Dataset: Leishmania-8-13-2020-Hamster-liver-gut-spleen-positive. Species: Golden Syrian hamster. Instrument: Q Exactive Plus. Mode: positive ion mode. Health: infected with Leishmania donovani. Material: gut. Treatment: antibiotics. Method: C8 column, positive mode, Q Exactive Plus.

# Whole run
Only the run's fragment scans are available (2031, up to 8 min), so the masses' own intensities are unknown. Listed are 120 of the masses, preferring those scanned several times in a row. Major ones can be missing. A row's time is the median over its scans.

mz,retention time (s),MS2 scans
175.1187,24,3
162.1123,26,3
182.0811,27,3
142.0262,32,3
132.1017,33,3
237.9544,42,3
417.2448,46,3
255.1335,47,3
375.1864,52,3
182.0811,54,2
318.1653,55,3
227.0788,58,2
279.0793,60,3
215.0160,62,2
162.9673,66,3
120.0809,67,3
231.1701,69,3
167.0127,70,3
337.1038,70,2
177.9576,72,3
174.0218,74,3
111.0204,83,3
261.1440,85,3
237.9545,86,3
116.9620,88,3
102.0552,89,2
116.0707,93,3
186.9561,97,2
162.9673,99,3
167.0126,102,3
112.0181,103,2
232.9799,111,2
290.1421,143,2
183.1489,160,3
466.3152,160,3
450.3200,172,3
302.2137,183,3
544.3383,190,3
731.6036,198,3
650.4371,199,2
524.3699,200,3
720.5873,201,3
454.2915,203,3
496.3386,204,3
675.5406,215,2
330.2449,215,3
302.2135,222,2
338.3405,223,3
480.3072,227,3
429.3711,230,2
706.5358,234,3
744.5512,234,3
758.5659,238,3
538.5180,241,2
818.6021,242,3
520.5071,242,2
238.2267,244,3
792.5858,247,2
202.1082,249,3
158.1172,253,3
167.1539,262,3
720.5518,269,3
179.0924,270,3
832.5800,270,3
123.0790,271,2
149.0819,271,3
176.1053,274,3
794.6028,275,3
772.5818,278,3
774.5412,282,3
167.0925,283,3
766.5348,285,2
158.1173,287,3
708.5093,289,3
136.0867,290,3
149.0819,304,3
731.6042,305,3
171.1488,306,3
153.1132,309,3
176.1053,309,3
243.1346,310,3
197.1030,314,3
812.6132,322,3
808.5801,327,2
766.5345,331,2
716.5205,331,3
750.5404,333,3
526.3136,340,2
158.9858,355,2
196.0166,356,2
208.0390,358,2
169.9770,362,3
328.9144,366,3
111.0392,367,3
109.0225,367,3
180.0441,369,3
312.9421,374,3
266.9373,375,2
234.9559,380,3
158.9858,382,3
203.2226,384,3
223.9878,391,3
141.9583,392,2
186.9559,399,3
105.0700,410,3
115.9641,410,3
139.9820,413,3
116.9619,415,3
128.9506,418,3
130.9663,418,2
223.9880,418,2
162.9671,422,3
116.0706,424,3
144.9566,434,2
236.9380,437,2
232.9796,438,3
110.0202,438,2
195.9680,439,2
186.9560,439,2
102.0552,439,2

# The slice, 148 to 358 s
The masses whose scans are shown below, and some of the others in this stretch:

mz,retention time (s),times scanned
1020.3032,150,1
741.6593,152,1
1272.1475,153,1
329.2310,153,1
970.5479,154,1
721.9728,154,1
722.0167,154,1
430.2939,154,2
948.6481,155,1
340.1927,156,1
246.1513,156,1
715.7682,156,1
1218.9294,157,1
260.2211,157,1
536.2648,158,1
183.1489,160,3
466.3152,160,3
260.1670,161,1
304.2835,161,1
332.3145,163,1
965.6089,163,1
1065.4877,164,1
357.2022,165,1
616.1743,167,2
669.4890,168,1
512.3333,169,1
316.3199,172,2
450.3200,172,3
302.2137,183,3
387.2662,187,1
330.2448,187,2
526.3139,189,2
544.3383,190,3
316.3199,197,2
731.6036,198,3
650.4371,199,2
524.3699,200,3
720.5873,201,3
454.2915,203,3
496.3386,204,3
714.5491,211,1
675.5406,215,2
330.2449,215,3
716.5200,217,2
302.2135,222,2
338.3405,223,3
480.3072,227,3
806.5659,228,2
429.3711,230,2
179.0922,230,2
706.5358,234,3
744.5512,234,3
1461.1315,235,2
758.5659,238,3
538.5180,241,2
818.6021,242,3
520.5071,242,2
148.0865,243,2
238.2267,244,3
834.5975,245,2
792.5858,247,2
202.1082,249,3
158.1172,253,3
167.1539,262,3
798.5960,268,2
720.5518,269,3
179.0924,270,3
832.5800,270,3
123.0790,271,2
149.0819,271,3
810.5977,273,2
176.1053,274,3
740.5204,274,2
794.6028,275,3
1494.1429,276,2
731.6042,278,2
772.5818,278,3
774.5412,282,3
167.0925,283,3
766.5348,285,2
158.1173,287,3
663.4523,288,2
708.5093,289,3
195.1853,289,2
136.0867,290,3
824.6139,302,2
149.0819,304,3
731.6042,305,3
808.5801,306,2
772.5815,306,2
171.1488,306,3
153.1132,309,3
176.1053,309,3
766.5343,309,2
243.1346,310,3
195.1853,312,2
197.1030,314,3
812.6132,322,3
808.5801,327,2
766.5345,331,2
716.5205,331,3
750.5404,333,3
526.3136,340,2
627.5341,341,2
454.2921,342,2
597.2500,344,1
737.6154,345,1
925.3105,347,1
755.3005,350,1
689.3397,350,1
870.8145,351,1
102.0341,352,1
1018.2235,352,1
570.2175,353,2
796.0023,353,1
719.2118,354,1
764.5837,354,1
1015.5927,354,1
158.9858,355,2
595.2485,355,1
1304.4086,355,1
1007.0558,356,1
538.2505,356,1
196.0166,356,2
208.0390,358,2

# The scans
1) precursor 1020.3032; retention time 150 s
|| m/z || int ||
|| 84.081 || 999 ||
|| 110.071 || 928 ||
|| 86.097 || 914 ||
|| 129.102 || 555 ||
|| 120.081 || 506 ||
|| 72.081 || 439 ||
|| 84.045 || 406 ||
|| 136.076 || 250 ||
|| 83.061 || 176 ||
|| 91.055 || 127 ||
Low-mass fragments fit 136.076 C8H10NO+, 120.081 C8H10N+, 110.071 C5H8N3+, 91.055 C7H7+, 86.097 C5H12N+, 84.081 C5H10N+, 84.045 C4H6NO+, 83.061 C4H7N2+, 72.081 C4H10N+. Formula: undetermined. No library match.

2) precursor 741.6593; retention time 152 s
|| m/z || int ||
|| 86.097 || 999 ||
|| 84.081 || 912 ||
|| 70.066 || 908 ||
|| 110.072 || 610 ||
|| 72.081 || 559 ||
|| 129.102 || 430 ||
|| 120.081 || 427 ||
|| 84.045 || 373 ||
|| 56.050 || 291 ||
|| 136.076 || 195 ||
Low-mass fragments fit 136.076 C8H10NO+, 120.081 C8H10N+, 110.072 C5H8N3+, 86.097 C5H12N+, 84.081 C5H10N+, 84.045 C4H6NO+, 72.081 C4H10N+, 70.066 C4H8N+, 56.050 C3H6N+. Formula: undetermined. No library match.

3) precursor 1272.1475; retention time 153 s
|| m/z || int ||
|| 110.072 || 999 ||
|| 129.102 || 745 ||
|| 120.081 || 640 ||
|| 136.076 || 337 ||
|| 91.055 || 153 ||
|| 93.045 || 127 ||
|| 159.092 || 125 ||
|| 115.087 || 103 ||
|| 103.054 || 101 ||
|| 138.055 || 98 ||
Low-mass fragments fit 159.092 C10H11N2+, 138.055 C7H8NO2+, 136.076 C8H10NO+, 129.102 C6H13N2O+, 120.081 C8H10N+, 115.087 C5H11N2O+, 110.072 C5H8N3+, 103.054 C8H7+, 93.045 C5H5N2+, 91.055 C7H7+. Formula: undetermined. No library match.

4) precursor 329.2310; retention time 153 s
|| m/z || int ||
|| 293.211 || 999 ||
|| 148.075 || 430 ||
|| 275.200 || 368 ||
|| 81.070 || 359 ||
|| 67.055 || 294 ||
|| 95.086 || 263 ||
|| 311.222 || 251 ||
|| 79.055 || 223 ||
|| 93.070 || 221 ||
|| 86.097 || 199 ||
Precursor loses H2O to 311.222, 2 H2O to 293.211, 3 H2O to 275.200. Low-mass fragments fit 95.086 C7H11+, 93.070 C7H9+, 86.097 C5H12N+, 81.070 C6H9+, 79.055 C6H7+, 67.055 C5H7+. Formula: undetermined. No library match.

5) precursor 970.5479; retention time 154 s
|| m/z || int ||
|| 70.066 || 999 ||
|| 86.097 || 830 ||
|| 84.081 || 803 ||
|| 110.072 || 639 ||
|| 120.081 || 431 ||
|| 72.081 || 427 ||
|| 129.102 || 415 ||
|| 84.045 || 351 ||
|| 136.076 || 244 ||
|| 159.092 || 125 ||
Low-mass fragments fit 159.092 C10H11N2+, 136.076 C8H10NO+, 129.102 C6H13N2O+, 120.081 C8H10N+, 110.072 C5H8N3+, 86.097 C5H12N+, 84.081 C5H10N+, 84.045 C4H6NO+, 72.081 C4H10N+, 70.066 C4H8N+. Formula: undetermined. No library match.

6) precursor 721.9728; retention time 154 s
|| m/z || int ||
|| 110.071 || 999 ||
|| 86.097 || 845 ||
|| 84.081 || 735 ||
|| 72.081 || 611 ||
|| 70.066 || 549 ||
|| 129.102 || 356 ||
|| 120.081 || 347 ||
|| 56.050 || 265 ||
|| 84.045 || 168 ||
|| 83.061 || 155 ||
Low-mass fragments fit 120.081 C8H10N+, 110.071 C5H8N3+, 86.097 C5H12N+, 84.081 C5H10N+, 84.045 C4H6NO+, 83.061 C4H7N2+, 72.081 C4H10N+, 70.066 C4H8N+, 56.050 C3H6N+. Formula: undetermined. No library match.

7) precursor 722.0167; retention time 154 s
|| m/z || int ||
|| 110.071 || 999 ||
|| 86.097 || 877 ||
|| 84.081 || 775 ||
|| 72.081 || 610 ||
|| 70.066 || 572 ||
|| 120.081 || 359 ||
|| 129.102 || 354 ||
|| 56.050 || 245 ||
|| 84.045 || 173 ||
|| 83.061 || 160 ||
Low-mass fragments fit 120.081 C8H10N+, 110.071 C5H8N3+, 86.097 C5H12N+, 84.081 C5H10N+, 84.045 C4H6NO+, 83.061 C4H7N2+, 72.081 C4H10N+, 70.066 C4H8N+, 56.050 C3H6N+. Formula: undetermined. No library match.

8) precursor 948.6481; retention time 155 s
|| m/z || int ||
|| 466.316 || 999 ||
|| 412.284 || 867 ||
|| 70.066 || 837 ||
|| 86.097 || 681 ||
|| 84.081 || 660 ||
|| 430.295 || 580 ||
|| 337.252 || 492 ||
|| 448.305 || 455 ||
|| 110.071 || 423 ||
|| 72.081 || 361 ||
[2M+NH4]+ of C26H43NO6; best candidate, uncertain: glycocholic acid, CC(CCC(=O)NCC(=O)O)C1CCC2C3C(O)CC4CC(O)CCC4(C)C3CC(O)C12C. This ion alone may not settle the call. Confidence 0.61.
Fragment ions:
466.316 C26H44NO6+
448.305 C26H42NO5+
430.295 C26H40NO4+
412.284 C26H38NO3+
110.071 C5H8N3+
86.097 C5H12N+
84.081 C5H10N+
72.081 C4H10N+
70.066 C4H8N+

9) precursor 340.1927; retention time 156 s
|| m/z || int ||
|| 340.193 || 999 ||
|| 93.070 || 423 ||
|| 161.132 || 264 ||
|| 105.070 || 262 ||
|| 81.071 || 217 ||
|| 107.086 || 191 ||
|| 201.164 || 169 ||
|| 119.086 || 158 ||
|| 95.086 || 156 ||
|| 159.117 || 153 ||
Formula candidates: C18H30NO3S+, score 0.88. If right, neutral C18H29NO3S, [M+H]+. Under C18H30NO3S+: assigned ions: 201.164 C15H21+, 161.132 C12H17+, 159.117 C12H15+, 119.086 C9H11+, 107.086 C8H11+, 105.070 C8H9+, 95.086 C7H11+, 93.070 C7H9+, 81.071 C6H9+. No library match. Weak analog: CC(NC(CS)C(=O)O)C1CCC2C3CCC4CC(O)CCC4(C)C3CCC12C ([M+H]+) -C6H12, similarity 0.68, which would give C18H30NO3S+.

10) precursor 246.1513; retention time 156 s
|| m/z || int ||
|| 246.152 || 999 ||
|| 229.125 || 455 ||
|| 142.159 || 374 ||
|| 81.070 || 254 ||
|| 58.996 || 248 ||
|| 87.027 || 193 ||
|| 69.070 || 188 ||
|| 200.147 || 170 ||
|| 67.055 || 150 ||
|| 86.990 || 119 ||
[M+H]+ of C12H23NO2S, probably 2-octyl-1,3-thiazolidine-4-carboxylic acid, CCCCCCCCC1NC(C(=O)O)CS1. Confidence 0.70. Likely class: Carboxylic acids and derivatives.
Fragment ions:
246.152 precursor
229.125 C12H21O2S+
200.147 C11H22NS+
142.159 C9H20N+
87.027 C4H7S+
86.990 C3H3OS+
81.070 C6H9+
69.070 C5H9+
67.055 C5H7+
58.996 C2H3S+
Possible structures for C12H23NO2S [M+H]+ (probability):
70% 2-octyl-1,3-thiazolidine-4-carboxylic acid, CCCCCCCCC1NC(C(=O)O)CS1
30% something else

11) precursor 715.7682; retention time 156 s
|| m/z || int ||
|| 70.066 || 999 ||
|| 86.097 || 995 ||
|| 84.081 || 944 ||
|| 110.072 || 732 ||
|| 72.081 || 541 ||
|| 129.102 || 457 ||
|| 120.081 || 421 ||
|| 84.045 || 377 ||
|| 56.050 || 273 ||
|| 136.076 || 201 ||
Low-mass fragments fit 136.076 C8H10NO+, 120.081 C8H10N+, 110.072 C5H8N3+, 86.097 C5H12N+, 84.081 C5H10N+, 84.045 C4H6NO+, 72.081 C4H10N+, 70.066 C4H8N+, 56.050 C3H6N+. Formula: undetermined. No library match.

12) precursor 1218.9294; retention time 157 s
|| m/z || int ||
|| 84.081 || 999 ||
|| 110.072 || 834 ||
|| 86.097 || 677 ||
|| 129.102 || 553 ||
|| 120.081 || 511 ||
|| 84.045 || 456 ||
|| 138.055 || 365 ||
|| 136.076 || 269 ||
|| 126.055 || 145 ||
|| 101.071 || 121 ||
Low-mass fragments fit 136.076 C8H10NO+, 129.102 C6H13N2O+, 120.081 C8H10N+, 110.072 C5H8N3+, 101.071 C4H9N2O+, 86.097 C5H12N+, 84.081 C5H10N+, 84.045 C4H6NO+. Formula: undetermined. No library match.

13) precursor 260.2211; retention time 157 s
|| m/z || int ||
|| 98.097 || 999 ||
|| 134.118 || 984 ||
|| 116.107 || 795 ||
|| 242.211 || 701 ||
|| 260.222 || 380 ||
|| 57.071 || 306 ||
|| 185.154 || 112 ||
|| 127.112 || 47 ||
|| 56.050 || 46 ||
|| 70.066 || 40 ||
[M+H]+ of C14H29NO3; best candidate, uncertain: N,N-bis(2-hydroxypropyl)octanamide, CCCCCCCC(=O)N(CC(C)O)CC(C)O. Confidence 0.66. Likely class: Fatty Acyls.
Fragment ions:
260.222 precursor
242.211 C14H28NO2+
185.154 C11H21O2+
134.118 C6H16NO2+
127.112 C8H15O+
116.107 C6H14NO+
98.097 C6H12N+
70.066 C4H8N+
57.071 C4H9+
56.050 C3H6N+
Possible structures for C14H29NO3 [M+H]+ (probability):
66% N,N-bis(2-hydroxypropyl)octanamide, CCCCCCCC(=O)N(CC(C)O)CC(C)O
34% something else

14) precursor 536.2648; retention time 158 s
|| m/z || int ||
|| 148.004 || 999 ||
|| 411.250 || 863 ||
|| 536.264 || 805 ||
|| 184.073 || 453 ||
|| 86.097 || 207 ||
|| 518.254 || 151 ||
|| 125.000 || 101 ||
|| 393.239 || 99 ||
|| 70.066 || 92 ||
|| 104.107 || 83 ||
Low-mass fragments fit 104.107 C5H14NO+, 86.097 C5H12N+, 70.066 C4H8N+. Formula: undetermined. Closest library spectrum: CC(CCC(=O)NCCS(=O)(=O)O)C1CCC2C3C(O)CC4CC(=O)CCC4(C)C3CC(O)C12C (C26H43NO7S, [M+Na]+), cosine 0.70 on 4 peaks; too weak to name it.

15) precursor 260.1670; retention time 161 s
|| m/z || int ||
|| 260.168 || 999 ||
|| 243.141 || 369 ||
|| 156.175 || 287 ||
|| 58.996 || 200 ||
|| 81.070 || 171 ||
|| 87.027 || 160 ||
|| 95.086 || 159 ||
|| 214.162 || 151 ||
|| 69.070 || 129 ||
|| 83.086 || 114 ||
[M+H]+ of C13H25NO2S; best candidate, uncertain: 2-nonyl-1,3-thiazolidine-4-carboxylic acid, CCCCCCCCCC1NC(C(=O)O)CS1. Confidence 0.57. Likely class: Carboxylic acids and derivatives.
Fragment ions:
260.168 precursor
243.141 C13H23O2S+
214.162 C12H24NS+
156.175 C10H22N+
95.086 C7H11+
87.027 C4H7S+
83.086 C6H11+
81.070 C6H9+
69.070 C5H9+
58.996 C2H3S+
Possible structures for C13H25NO2S [M+H]+ (probability):
57% 2-nonyl-1,3-thiazolidine-4-carboxylic acid, CCCCCCCCCC1NC(C(=O)O)CS1
43% something else

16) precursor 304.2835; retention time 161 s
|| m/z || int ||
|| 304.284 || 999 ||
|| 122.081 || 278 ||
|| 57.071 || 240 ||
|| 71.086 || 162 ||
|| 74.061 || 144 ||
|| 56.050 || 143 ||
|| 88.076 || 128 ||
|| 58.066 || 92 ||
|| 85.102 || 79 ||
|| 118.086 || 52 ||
Ion C17H38NO3+, likely [M+H]+ of C17H37NO3; structure open. Confidence 0.83. Likely class: Organonitrogen compounds.
Fragment ions:
304.284 precursor
122.081 C4H12NO3+
118.086 C5H12NO2+
88.076 C4H10NO+
85.102 C6H13+
74.061 C3H8NO+
71.086 C5H11+
58.066 C3H8N+
57.071 C4H9+
56.050 C3H6N+
Possible structures for C17H37NO3 [M+H]+ (probability):
49% N,N-bis(2-hydroxyethyl)tridecan-1-amine oxide, CCCCCCCCCCCCC[N+]([O-])(CCO)CCO
51% something else

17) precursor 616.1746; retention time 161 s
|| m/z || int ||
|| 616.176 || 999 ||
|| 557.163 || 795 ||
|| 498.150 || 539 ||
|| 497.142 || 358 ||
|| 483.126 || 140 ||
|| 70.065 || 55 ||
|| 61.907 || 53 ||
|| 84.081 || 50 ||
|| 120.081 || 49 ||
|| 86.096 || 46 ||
Low-mass fragments fit 120.081 C8H10N+, 86.096 C5H12N+, 84.081 C5H10N+, 70.065 C4H8N+. Formula candidates: C28H30N3O13+, score 0.12. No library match.

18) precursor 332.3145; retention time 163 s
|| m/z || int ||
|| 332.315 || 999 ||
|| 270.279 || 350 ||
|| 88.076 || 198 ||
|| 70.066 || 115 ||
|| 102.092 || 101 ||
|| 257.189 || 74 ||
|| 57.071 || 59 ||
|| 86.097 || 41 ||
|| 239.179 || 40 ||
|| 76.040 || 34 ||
Ion C19H42NO3+, likely [M+H]+ of C19H41NO3; structure open. Confidence 0.86. Likely class: Organonitrogen compounds.
Fragment ions:
332.315 precursor
270.279 C17H36NO+
102.092 C5H12NO+
88.076 C4H10NO+
86.097 C5H12N+
76.040 C2H6NO2+
70.066 C4H8N+
57.071 C4H9+
Possible structures for C19H41NO3 [M+H]+ (probability):
20% CCCCCCCCCCCCCN(CCO)CCOCCO (in silico)
80% something else

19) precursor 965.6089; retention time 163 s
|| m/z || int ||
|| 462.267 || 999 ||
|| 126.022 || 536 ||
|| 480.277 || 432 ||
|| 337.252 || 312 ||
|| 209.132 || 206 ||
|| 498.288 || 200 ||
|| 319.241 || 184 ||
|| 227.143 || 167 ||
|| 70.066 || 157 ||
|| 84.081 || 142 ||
Low-mass fragments fit 84.081 C5H10N+, 70.066 C4H8N+. Formula: undetermined. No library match.

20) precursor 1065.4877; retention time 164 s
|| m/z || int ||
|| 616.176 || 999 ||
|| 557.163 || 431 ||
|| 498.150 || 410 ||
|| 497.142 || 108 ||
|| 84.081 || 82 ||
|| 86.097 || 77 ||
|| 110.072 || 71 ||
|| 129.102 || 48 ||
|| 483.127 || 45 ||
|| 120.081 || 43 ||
Low-mass fragments fit 110.072 C5H8N3+, 86.097 C5H12N+, 84.081 C5H10N+. Formula: undetermined. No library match.

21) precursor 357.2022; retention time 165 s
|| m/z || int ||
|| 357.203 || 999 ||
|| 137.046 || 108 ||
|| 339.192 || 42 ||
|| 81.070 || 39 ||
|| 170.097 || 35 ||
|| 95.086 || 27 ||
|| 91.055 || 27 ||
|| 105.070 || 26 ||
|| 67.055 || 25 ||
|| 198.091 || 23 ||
Precursor loses H2O to 339.192. Low-mass fragments fit 105.070 C8H9+, 95.086 C7H11+, 91.055 C7H7+, 81.070 C6H9+, 67.055 C5H7+. Formula: undetermined. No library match.

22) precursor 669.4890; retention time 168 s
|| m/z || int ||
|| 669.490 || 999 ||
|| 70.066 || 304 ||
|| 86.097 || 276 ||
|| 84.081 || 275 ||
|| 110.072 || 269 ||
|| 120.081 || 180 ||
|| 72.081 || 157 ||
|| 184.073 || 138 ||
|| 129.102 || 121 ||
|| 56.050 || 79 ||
Low-mass fragments fit 120.081 C8H10N+, 110.072 C5H8N3+, 86.097 C5H12N+, 84.081 C5H10N+, 72.081 C4H10N+, 70.066 C4H8N+, 56.050 C3H6N+. Formula candidates: C34H65N6O7+, score 0.15. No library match.

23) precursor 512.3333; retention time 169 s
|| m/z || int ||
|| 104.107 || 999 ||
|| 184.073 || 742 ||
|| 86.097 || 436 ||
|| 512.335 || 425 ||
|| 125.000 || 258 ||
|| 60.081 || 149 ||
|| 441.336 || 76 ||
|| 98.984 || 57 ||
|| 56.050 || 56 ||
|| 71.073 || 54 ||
Tentatively the lipid LPC 16:0;O (C24H50NO8P, [M+H]+). Confidence 0.94.
Fragment ions:
512.335 precursor
441.336 C22H50O6P+
184.073 C5H15NO4P+
125.000 C2H6O4P+
104.107 C5H14NO+
98.984 H4O4P+
86.097 C5H12N+
60.081 C3H10N+
56.050 C3H6N+

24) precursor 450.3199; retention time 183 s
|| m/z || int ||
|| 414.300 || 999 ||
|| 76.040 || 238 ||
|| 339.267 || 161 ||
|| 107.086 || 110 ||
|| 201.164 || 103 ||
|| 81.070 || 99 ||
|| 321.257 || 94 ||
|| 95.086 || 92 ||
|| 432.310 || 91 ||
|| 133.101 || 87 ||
[M+H]+, C26H43NO5, CC(CCC(=O)NCC(=O)O)C1CCC2C3C(O)CC4CC(O)CCC4(C)C3CCC12C, Glycoursodeoxycholic acid [level 2]. Belongs to Lipids and lipid-like molecules / Steroids and steroid derivatives.
Fragment ions:
432.310 C26H42NO4+
414.300 C26H40NO3+
339.267 C24H35O+
321.257 C24H33+
201.164 C15H21+
133.101 C10H13+
107.086 C8H11+
95.086 C7H11+
81.070 C6H9+
76.040 C2H6NO2+

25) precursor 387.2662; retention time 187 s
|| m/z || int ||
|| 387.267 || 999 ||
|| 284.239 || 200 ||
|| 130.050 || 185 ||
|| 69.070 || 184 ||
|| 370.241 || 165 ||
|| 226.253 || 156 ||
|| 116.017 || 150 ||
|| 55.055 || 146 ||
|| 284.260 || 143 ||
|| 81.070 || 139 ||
Precursor loses NH3 to 370.241. Formula candidates: C20H39N2O3S+, score 0.88. If right, neutral C20H38N2O3S, [M+H]+. Under C20H39N2O3S+: fragments: 370.241 C20H36NO3S+, 284.239 C20H30N+, 226.253 C15H32N+, 130.050 C5H8NO3+, 116.017 C4H6NOS+, 81.070 C6H9+, 69.070 C5H9+, 55.055 C4H7+. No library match.

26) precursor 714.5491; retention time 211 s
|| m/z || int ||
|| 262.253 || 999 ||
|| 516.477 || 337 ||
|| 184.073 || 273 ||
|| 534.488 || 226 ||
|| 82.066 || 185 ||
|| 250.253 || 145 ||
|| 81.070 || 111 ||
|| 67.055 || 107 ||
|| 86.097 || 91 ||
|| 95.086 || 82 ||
Tentatively the lipid HexCer 34:2;O3 (C40H75NO9, [M+H]+). Confidence 0.60.
Fragment ions:
534.488 C34H64NO3+
516.477 C34H62NO2+
262.253 C18H32N+
250.253 C17H32N+
95.086 C7H11+
86.097 C5H12N+
82.066 C5H8N+
81.070 C6H9+
67.055 C5H7+

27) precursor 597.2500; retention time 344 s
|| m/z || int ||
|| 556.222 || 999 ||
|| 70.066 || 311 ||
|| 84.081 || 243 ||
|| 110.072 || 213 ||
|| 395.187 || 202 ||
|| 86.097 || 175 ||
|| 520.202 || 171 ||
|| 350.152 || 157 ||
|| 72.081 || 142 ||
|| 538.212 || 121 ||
Low-mass fragments fit 86.097 C5H12N+, 84.081 C5H10N+, 72.081 C4H10N+, 70.066 C4H8N+. Formula: undetermined. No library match.

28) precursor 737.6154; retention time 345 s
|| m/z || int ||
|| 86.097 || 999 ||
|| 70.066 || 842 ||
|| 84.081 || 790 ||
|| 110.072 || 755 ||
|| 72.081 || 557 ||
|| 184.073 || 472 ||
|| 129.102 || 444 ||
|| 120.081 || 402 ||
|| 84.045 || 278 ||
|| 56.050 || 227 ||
Best ion formula, uncertain: C40H86N2O7P+. This ion alone may not settle the call. Confidence 0.74.
Fragment ions:
184.073 C5H15NO4P+
129.102 C6H13N2O+
120.081 C8H10N+
86.097 C5H12N+
84.081 C5H10N+
84.045 C4H6NO+
72.081 C4H10N+
70.066 C4H8N+
56.050 C3H6N+

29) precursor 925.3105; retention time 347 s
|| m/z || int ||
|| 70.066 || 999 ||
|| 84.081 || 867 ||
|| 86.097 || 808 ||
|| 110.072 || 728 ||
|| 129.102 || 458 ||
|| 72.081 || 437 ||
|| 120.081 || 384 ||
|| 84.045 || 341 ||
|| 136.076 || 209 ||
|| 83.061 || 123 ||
Low-mass fragments fit 120.081 C8H10N+, 110.072 C5H8N3+, 86.097 C5H12N+, 84.081 C5H10N+, 84.045 C4H6NO+, 83.061 C4H7N2+, 72.081 C4H10N+, 70.066 C4H8N+. Formula: undetermined. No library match.

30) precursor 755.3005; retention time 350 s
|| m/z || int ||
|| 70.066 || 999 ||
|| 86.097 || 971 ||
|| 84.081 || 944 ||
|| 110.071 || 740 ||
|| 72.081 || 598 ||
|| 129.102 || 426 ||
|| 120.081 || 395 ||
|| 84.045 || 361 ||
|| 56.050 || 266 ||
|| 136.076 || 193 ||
Low-mass fragments fit 136.076 C8H10NO+, 120.081 C8H10N+, 110.071 C5H8N3+, 86.097 C5H12N+, 84.081 C5H10N+, 84.045 C4H6NO+, 72.081 C4H10N+, 70.066 C4H8N+, 56.050 C3H6N+. Formula: undetermined. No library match.

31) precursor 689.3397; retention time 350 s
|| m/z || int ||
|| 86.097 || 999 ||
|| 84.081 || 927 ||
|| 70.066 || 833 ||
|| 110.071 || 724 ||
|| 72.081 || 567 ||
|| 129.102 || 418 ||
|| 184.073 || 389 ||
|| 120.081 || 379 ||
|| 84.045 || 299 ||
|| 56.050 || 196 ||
Low-mass fragments fit 129.102 C6H13N2O+, 120.081 C8H10N+, 110.071 C5H8N3+, 86.097 C5H12N+, 84.081 C5H10N+, 84.045 C4H6NO+, 72.081 C4H10N+, 70.066 C4H8N+, 56.050 C3H6N+. Formula: undetermined. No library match.

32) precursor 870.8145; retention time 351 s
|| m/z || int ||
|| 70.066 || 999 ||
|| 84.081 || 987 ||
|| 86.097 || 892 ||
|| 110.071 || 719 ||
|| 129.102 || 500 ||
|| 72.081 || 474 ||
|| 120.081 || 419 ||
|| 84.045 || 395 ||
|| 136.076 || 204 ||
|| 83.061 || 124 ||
Low-mass fragments fit 120.081 C8H10N+, 110.071 C5H8N3+, 86.097 C5H12N+, 84.081 C5H10N+, 84.045 C4H6NO+, 83.061 C4H7N2+, 72.081 C4H10N+, 70.066 C4H8N+. Formula: undetermined. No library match.

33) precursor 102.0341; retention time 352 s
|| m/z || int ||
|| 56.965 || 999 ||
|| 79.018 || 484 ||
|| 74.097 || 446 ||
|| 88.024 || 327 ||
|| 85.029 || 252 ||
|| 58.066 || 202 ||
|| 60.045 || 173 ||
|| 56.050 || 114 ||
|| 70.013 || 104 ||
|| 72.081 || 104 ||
Formula: undetermined. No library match.

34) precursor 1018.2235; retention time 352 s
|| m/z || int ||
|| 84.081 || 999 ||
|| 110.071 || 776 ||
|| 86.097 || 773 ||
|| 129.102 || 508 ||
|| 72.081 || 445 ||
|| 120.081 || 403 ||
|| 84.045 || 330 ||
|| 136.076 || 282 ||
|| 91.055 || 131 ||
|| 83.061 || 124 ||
Low-mass fragments fit 120.081 C8H10N+, 110.071 C5H8N3+, 91.055 C7H7+, 86.097 C5H12N+, 84.081 C5H10N+, 84.045 C4H6NO+, 83.061 C4H7N2+, 72.081 C4H10N+. Formula: undetermined. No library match.

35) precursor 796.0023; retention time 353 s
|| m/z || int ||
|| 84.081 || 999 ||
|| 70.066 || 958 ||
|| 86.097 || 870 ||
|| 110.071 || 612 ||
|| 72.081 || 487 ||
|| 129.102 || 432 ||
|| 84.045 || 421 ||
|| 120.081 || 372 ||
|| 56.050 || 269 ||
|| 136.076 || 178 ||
Low-mass fragments fit 136.076 C8H10NO+, 120.081 C8H10N+, 110.071 C5H8N3+, 86.097 C5H12N+, 84.081 C5H10N+, 84.045 C4H6NO+, 72.081 C4H10N+, 70.066 C4H8N+, 56.050 C3H6N+. Formula: undetermined. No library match.

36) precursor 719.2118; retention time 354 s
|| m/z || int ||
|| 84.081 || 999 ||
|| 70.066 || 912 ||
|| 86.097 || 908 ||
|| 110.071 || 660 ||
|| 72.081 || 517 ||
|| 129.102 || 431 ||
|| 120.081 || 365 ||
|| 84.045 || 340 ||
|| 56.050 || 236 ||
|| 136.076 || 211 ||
Low-mass fragments fit 136.076 C8H10NO+, 120.081 C8H10N+, 110.071 C5H8N3+, 86.097 C5H12N+, 84.081 C5H10N+, 84.045 C4H6NO+, 72.081 C4H10N+, 70.066 C4H8N+, 56.050 C3H6N+. Formula: undetermined. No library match.

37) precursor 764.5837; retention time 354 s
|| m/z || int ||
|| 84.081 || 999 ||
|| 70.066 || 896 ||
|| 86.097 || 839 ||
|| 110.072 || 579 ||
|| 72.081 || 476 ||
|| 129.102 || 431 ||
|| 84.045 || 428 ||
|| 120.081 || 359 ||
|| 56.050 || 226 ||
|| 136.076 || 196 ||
Low-mass fragments fit 136.076 C8H10NO+, 129.102 C6H13N2O+, 120.081 C8H10N+, 110.072 C5H8N3+, 86.097 C5H12N+, 84.081 C5H10N+, 84.045 C4H6NO+, 72.081 C4H10N+, 70.066 C4H8N+, 56.050 C3H6N+. Formula: undetermined. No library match.

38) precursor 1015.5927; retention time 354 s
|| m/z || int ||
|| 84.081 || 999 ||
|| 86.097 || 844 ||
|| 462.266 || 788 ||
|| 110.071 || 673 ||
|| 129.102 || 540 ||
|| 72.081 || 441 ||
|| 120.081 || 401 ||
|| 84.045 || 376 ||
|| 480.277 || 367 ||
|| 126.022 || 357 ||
Low-mass fragments fit 120.081 C8H10N+, 110.071 C5H8N3+, 86.097 C5H12N+, 84.081 C5H10N+, 84.045 C4H6NO+, 72.081 C4H10N+. Formula: undetermined. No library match.

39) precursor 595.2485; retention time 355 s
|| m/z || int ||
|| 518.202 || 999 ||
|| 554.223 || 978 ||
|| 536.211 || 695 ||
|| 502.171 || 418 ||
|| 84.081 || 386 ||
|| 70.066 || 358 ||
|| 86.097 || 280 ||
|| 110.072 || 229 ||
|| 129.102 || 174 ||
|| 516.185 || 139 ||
Low-mass fragments fit 129.102 C6H13N2O+, 110.072 C5H8N3+, 86.097 C5H12N+, 84.081 C5H10N+, 70.066 C4H8N+. Formula: undetermined. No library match.

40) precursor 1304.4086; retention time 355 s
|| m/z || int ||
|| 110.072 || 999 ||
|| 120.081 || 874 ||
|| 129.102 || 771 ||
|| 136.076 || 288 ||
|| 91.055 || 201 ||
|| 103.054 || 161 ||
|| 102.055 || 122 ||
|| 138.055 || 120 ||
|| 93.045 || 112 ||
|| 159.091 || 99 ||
Low-mass fragments fit 159.091 C10H11N2+, 138.055 C7H8NO2+, 136.076 C8H10NO+, 120.081 C8H10N+, 110.072 C5H8N3+, 103.054 C8H7+, 102.055 C4H8NO2+, 93.045 C5H5N2+, 91.055 C7H7+. Formula: undetermined. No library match.

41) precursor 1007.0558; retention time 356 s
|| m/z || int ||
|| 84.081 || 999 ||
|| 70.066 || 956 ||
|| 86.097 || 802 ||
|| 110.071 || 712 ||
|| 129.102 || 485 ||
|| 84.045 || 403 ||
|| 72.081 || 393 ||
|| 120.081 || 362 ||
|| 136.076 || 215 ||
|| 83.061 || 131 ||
Low-mass fragments fit 136.076 C8H10NO+, 120.081 C8H10N+, 110.071 C5H8N3+, 86.097 C5H12N+, 84.081 C5H10N+, 84.045 C4H6NO+, 83.061 C4H7N2+, 72.081 C4H10N+, 70.066 C4H8N+. Formula: undetermined. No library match.

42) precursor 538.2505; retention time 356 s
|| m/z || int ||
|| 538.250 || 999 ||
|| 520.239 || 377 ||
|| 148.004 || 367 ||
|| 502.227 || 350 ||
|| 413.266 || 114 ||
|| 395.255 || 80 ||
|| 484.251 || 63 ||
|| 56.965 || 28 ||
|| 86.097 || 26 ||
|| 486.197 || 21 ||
Low-mass fragments fit 86.097 C5H12N+. Formula: undetermined. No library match.

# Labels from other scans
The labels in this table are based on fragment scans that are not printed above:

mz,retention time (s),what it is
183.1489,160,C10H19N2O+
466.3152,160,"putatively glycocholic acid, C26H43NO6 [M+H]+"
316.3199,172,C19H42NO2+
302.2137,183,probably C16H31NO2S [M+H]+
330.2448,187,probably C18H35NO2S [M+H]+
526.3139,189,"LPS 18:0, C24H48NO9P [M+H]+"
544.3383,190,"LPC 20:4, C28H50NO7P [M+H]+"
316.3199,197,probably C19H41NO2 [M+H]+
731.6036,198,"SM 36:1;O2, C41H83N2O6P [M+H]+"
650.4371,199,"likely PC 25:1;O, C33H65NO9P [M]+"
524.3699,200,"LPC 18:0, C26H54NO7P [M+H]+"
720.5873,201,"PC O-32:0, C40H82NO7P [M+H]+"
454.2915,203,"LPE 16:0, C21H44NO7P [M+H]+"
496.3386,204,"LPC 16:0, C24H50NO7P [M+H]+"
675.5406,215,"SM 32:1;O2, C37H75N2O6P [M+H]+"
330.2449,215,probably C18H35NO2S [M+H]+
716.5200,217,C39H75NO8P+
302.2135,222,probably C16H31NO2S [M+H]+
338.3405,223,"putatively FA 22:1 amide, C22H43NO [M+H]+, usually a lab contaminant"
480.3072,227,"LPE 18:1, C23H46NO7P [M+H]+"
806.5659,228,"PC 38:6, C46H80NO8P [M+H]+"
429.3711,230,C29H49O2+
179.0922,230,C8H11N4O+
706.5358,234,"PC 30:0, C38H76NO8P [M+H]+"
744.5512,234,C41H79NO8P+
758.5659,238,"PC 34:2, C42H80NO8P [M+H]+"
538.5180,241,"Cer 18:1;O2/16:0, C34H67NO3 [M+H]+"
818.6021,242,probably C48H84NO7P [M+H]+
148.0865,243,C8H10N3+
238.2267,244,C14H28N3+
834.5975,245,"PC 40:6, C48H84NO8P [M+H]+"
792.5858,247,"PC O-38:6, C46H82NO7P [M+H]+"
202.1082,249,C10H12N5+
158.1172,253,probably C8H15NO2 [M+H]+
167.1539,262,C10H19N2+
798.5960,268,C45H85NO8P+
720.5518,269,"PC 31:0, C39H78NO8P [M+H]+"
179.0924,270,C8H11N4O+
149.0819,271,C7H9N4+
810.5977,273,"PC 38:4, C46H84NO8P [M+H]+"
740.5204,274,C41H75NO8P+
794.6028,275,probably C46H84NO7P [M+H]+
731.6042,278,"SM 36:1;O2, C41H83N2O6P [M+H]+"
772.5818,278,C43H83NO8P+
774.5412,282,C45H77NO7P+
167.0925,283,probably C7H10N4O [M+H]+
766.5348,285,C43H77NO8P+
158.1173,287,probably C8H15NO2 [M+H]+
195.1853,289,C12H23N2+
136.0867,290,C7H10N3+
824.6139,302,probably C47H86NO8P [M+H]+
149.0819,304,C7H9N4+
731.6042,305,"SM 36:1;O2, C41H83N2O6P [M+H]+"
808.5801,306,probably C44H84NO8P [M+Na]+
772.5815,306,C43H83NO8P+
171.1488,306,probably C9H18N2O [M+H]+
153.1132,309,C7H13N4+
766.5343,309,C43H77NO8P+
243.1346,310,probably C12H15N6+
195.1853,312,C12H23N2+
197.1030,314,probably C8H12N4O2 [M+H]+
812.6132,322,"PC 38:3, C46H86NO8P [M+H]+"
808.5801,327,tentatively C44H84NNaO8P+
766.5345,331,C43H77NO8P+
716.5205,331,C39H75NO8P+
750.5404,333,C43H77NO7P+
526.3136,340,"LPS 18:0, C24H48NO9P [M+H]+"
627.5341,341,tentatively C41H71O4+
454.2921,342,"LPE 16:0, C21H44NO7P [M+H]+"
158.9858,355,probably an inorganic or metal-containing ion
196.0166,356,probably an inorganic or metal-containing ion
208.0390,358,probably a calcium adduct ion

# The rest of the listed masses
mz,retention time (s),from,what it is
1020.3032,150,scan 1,not assigned
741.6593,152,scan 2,not assigned
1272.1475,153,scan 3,not assigned
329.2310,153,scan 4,not assigned
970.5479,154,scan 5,not assigned
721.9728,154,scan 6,not assigned
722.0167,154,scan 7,not assigned
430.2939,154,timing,probably [M+H-2H2O]+ of the molecule that gives 948.6481 (tentatively glycocholic acid)
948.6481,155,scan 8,"tentatively glycocholic acid, C26H43NO6 [2M+NH4]+"
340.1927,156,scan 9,not assigned
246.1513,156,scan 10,"likely 2-octyl-1,3-thiazolidine-4-carboxylic acid, C12H23NO2S [M+H]+"
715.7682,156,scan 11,not assigned
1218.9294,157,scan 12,not assigned
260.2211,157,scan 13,"tentatively N,N-bis(2-hydroxypropyl)octanamide, C14H29NO3 [M+H]+, usually a lab contaminant"
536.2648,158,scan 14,not assigned
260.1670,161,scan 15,"tentatively 2-nonyl-1,3-thiazolidine-4-carboxylic acid, C13H25NO2S [M+H]+"
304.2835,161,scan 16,probably C17H37NO3 [M+H]+
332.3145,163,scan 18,probably C19H41NO3 [M+H]+
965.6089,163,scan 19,not assigned
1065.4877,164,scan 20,not assigned
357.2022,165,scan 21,not assigned
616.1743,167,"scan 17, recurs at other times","not assigned (perhaps background, or a peak's tail)"
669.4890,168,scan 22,not assigned
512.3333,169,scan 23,"tentatively LPC 16:0;O, C24H50NO8P [M+H]+"
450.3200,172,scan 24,"putatively Glycoursodeoxycholic acid, C26H43NO5 [M+H]+"
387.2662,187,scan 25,not assigned
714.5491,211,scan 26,"tentatively HexCer 34:2;O3, C40H75NO9 [M+H]+"
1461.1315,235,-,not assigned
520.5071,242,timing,probably [M+H-H2O]+ of the molecule that gives 538.5180 (Cer 18:1;O2/16:0)
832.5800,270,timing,probably [M+Na]+ of the molecule that gives 810.5977 (PC 38:4)
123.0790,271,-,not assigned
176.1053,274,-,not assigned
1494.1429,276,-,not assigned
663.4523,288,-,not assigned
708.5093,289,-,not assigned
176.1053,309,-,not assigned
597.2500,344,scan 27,not assigned
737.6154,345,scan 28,tentatively C40H86N2O7P+
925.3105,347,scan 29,not assigned
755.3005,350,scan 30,not assigned
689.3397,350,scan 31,not assigned
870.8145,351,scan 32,not assigned
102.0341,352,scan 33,not assigned
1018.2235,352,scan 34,not assigned
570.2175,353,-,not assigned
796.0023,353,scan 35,not assigned
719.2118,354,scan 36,not assigned
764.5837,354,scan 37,not assigned
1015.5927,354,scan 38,not assigned
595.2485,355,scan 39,not assigned
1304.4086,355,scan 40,not assigned
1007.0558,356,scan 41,not assigned
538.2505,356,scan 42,not assigned

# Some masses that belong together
- At 155 s, 2 masses probably come from one molecule, tentatively glycocholic acid (C26H43NO6): 948.6481 [2M+NH4]+ and 430.2939 [M+H-2H2O]+.
- At 241 s, 2 masses probably come from one molecule, Cer 18:1;O2/16:0 (C34H67NO3): 538.5180 [M+H]+ and 520.5071 [M+H-H2O]+.
- At 273 s, 2 masses probably come from one molecule, PC 38:4 (C46H84NO8P): 810.5977 [M+H]+ and 832.5800 [M+Na]+.